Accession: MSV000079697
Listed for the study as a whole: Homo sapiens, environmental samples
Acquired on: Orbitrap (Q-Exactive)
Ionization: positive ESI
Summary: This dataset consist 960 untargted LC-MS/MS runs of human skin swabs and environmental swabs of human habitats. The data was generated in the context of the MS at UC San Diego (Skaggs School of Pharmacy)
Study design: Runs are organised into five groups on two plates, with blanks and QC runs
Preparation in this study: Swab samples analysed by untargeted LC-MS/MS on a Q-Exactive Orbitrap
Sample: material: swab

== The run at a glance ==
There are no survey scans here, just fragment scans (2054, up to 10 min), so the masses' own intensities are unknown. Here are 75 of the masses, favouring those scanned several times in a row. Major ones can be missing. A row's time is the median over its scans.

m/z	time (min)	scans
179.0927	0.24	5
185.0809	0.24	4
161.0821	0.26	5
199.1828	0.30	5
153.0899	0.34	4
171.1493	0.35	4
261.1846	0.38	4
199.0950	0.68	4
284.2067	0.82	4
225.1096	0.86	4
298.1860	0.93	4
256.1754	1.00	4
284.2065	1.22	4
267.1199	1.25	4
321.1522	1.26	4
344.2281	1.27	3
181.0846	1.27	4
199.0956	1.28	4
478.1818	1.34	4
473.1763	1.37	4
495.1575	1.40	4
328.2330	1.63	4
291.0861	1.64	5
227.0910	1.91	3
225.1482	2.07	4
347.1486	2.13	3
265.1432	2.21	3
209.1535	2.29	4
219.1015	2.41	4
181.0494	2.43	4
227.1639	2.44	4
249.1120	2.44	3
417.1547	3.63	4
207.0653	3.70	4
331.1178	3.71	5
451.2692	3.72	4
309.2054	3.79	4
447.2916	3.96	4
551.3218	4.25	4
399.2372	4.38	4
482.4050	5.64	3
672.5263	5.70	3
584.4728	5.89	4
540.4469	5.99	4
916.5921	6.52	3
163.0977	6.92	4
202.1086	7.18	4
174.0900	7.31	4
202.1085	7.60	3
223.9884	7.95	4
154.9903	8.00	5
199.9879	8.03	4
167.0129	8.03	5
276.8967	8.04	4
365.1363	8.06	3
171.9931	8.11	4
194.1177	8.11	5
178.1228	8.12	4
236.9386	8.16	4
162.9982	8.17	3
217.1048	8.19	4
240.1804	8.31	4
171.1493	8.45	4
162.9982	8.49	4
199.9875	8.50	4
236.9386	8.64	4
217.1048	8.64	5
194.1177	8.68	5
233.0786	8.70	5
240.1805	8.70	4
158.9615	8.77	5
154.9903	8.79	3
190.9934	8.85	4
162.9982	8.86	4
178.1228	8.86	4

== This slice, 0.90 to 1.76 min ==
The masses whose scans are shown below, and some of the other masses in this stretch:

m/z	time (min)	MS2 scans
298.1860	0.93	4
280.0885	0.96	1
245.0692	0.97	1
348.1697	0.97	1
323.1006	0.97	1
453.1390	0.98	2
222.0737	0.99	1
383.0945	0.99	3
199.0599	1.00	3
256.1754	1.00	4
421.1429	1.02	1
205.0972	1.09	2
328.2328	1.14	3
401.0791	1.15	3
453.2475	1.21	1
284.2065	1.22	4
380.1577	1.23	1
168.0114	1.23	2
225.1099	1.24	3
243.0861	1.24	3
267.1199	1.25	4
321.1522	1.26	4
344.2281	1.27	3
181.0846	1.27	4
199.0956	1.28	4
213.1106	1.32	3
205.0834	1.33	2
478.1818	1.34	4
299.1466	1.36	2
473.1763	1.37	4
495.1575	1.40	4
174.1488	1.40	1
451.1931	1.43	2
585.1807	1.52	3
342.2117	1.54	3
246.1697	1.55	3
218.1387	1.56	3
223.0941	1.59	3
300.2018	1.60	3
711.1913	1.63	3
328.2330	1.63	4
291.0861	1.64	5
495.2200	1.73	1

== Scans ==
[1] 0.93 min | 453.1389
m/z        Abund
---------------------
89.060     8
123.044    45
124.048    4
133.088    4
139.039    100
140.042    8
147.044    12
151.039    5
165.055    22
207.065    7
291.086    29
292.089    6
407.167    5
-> Tentatively Catechin 7-O-glucopyranoside, OCC1OC(Oc2cc(O)c3c(c2)OC(c2ccc(O)c(O)c2)C(O)C3)C(O)C(O)C1O or a related isomer (C21H24O11, [M+H]+). Estimated probability 0.50. Class: Flavonoids.
Assigned peaks:
  m/z 89.060 C4H9O2+
  m/z 123.044 C7H7O2+
  m/z 139.039 C7H7O3+
  m/z 147.044 C9H7O2+
  m/z 151.039 C8H7O3+
  m/z 165.055 C9H9O3+
  m/z 207.065 C11H11O4+
  m/z 291.086 C15H15O6+

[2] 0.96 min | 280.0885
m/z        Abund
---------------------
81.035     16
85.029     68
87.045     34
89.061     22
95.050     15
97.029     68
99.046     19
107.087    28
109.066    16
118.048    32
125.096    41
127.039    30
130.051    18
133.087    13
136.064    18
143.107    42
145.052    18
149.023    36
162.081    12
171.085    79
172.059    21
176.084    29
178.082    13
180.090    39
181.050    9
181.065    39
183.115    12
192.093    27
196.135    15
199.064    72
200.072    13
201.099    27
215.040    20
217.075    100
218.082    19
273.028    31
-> Formula: undetermined. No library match.

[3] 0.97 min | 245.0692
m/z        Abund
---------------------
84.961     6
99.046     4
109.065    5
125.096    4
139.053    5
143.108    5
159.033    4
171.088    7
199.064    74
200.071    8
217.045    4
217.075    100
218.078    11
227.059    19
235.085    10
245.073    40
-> Reads as metal adduct ion. Estimated probability 0.85.

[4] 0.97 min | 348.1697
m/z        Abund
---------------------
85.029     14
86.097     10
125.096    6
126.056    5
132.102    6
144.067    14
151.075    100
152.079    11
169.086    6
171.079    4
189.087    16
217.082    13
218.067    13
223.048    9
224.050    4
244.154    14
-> Fragments with one fitting formula: 132.102 C6H14NO2+, 125.096 C8H13O+, 86.097 C5H12N+, 85.029 C4H5O2+. Formula: undetermined. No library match.

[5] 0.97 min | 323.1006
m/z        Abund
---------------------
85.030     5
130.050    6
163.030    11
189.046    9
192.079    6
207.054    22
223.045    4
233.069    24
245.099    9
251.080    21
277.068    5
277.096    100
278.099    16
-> Reads as metal adduct ion. Estimated probability 0.51.

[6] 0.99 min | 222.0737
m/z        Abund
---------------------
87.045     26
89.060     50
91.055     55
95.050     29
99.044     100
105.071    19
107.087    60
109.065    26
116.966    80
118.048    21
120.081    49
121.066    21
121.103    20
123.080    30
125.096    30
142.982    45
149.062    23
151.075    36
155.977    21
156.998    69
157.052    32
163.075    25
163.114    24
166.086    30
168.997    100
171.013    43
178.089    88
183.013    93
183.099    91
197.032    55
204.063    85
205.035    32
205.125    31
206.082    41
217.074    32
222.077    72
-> Precursor loses H2O to 204.063. Fragments with one fitting formula: 125.096 C8H13O+, 123.080 C8H11O+, 120.081 C8H10N+, 109.065 C7H9O+, 99.044 C5H7O2+, 95.050 C6H7O+, 91.055 C7H7+, 89.060 C4H9O2+, 87.045 C4H7O2+. Formula: undetermined. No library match.

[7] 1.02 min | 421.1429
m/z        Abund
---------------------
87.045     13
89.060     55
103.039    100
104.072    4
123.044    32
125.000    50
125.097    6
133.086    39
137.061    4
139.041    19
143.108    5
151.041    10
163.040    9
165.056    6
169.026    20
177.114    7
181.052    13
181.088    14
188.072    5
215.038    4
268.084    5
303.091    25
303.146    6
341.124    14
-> Fragments with one fitting formula: 123.044 C7H7O2+, 103.039 C4H7O3+, 89.060 C4H9O2+. Formula: undetermined. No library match.

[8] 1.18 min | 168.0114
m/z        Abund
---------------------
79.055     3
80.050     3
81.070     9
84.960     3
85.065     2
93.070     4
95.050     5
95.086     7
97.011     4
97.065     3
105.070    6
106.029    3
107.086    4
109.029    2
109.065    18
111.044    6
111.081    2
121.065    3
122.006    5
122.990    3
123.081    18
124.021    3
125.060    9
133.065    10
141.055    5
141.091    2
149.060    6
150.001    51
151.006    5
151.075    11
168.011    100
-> Best ion formula, uncertain: C7H6NO2S+.

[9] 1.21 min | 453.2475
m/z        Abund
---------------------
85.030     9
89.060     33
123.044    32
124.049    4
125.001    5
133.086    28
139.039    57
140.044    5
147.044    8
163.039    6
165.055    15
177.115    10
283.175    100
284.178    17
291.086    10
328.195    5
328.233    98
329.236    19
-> Fragments with one fitting formula: 123.044 C7H7O2+, 89.060 C4H9O2+. Formula: undetermined. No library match.

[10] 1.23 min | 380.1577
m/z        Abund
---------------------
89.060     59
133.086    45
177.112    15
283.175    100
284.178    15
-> Tentatively O=S(=O)(O)OCCOCCOCCOCCOCCOCCO (C12H26O10S, [M+NH4]+). Estimated probability 0.63. Class: Organic sulfuric acids and derivatives.
Assigned peaks:
  m/z 89.060 C4H9O2+
  m/z 177.112 C8H17O4+
  m/z 283.175 C12H27O7+ (loss of H3NO3S)
Possible structures for C12H26O10S [M+NH4]+ (probability):
  O=S(=O)(O)OCCOCCOCCOCCOCCOCCO, p=63%
  none of these, p=37%

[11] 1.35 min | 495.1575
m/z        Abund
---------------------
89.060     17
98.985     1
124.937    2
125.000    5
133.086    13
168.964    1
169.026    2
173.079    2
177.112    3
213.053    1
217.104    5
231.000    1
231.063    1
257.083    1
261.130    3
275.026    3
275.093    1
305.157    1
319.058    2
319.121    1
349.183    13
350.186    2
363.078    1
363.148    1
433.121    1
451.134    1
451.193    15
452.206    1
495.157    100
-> Fragments with one fitting formula: 89.060 C4H9O2+. Formula: undetermined. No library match.

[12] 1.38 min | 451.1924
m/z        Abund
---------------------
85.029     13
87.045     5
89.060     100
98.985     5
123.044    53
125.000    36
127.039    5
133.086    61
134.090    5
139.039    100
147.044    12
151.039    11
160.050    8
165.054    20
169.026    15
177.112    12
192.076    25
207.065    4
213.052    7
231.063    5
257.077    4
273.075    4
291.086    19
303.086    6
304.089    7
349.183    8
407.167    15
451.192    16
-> Ion C16H36O12P+, likely [M+H]+ of C16H35O12P; structure open. Estimated probability 0.74.
Assigned peaks:
  m/z 85.029 C4H5O2+
  m/z 87.045 C4H7O2+
  m/z 89.060 C4H9O2+
  m/z 98.985 H4O4P+
  m/z 123.044 C7H7O2+
  m/z 125.000 C2H6O4P+
  m/z 127.039 C6H7O3+
  m/z 139.039 C7H7O3+
  m/z 147.044 C9H7O2+
  m/z 151.039 C8H7O3+
  m/z 165.054 C9H9O3+
  m/z 169.026 C4H10O5P+
  m/z 177.112 C8H17O4+
  m/z 207.065 C11H11O4+
  m/z 213.052 C6H14O6P+
  m/z 231.063 C6H16O7P+
  m/z 257.077 C8H18O7P+
  m/z 407.167 C14H32O11P+ (loss of C2H4O)
  m/z 451.192 C16H36O12P+ (precursor)
Possible structures for C16H35O12P [M+H]+ (probability):
  O=P(O)(O)OCCOCCOCCOCCOCCOCCOCCOCCO (in silico), p=17%
  none of these, p=83%

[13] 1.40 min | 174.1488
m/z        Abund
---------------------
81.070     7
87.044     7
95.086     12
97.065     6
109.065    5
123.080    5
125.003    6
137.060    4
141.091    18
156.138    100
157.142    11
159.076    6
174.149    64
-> Ion C9H20NO2+, likely [M+H]+ of C9H19NO2; structure open. Estimated probability 0.88.
Assigned peaks:
  m/z 81.070 C6H9+
  m/z 87.044 C4H7O2+ (loss of C5H13N)
  m/z 95.086 C7H11+
  m/z 97.065 C6H9O+
  m/z 156.138 C9H18NO+ (loss of H2O)
  m/z 174.149 C9H20NO2+ (precursor)

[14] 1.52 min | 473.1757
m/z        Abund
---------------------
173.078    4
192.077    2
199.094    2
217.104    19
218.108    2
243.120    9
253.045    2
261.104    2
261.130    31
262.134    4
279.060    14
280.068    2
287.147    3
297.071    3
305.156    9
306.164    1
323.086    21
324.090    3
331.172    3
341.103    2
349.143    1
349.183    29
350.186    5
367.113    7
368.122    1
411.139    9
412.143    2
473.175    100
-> Comes out with scan 12, and the two masses fit one molecule, C16H35O12P, as [M+H]+ there and [M+Na]+ here. That would make the ion C16H35NaO12P+.
Assigned peaks:
  m/z 173.078 C6H14NaO4+
  m/z 199.094 C8H16NaO4+
  m/z 217.104 C8H18NaO5+
  m/z 243.120 C10H20NaO5+
  m/z 253.045 C6H15NaO7P+
  m/z 261.130 C10H22NaO6+
  m/z 279.060 C8H17NaO7P+
  m/z 287.147 C12H24NaO6+
  m/z 297.071 C8H19NaO8P+
  m/z 305.156 C12H26NaO7+
  m/z 323.086 C10H21NaO8P+
  m/z 331.172 C14H28NaO7+
  m/z 349.143 C15H26O7P+
  m/z 349.183 C14H30NaO8+
  m/z 367.113 C12H25NaO9P+
  m/z 411.139 C14H29NaO10P+ (loss of C2H6O2)
  m/z 473.175 C16H35NaO12P+ (precursor)
Possible structures for C16H35O12P [M+Na]+ (probability):
  O=P(O)(O)OCCOCCOCCOCCOCCOCCOCCOCCO (in silico), p=14%
  none of these, p=86%

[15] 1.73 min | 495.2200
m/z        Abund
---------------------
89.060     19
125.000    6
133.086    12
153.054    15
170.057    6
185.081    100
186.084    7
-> Best ion formula, uncertain: C18H40O13P+. Estimated probability 0.81. Class: Organic phosphoric acids and derivatives.
Assigned peaks:
  m/z 89.060 C4H9O2+
  m/z 125.000 C2H6O4P+
  m/z 153.054 C8H9O3+
  m/z 185.081 C9H13O4+

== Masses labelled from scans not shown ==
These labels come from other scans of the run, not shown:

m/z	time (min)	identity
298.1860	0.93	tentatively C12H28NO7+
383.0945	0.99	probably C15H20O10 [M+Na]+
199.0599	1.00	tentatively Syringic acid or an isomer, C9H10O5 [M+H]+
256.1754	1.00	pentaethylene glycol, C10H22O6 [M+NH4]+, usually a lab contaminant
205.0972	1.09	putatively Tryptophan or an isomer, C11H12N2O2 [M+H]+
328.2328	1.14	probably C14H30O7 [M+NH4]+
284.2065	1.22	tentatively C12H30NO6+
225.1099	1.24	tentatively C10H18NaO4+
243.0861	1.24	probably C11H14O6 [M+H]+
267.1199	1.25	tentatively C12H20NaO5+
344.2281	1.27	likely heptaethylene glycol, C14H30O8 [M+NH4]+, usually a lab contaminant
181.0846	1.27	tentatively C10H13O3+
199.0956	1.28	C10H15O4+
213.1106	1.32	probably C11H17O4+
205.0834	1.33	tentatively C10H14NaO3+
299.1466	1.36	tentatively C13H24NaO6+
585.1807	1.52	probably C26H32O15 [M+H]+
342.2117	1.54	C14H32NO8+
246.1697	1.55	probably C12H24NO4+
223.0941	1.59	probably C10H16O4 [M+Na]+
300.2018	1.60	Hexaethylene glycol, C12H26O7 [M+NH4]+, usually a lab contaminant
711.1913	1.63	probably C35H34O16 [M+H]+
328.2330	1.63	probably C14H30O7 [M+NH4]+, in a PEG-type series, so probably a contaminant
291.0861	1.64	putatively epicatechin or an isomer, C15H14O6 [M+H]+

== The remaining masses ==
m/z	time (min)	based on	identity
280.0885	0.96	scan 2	no label
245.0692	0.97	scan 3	probably a metal adduct ion
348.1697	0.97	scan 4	no label
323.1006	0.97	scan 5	probably a metal adduct ion
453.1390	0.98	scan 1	tentatively Catechin 7-O-glucopyranoside or an isomer, C21H24O11 [M+H]+
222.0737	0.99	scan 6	no label
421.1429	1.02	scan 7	no label
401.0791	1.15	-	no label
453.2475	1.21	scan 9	no label
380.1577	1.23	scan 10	tentatively O=S(=O)(O)OCCOCCOCCOCCOCCOCCO, C12H26O10S [M+NH4]+, usually a lab contaminant
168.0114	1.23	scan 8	tentatively C7H6NO2S+
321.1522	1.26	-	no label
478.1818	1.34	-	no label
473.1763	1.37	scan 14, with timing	probably [M+Na]+ of the molecule that gives 451.1931 (C16H35O12P)
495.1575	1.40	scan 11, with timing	probably [M+2Na-H]+ of the molecule that gives 451.1931 (C16H35O12P)
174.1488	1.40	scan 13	probably C9H19NO2 [M+H]+
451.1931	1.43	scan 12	probably C16H35O12P [M+H]+
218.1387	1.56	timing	probably [M+NH4]+ of the molecule that gives 223.0941 (C10H16O4)
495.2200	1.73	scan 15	tentatively C18H40O13P+

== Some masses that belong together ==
- At 1.43 min, 3 masses probably come from one molecule, C16H35O12P: 451.1931 [M+H]+, 473.1763 [M+Na]+ and 495.1575 [M+2Na-H]+.
- At 1.59 min, 2 masses probably come from one molecule, C10H16O4: 223.0941 [M+Na]+ and 218.1387 [M+NH4]+.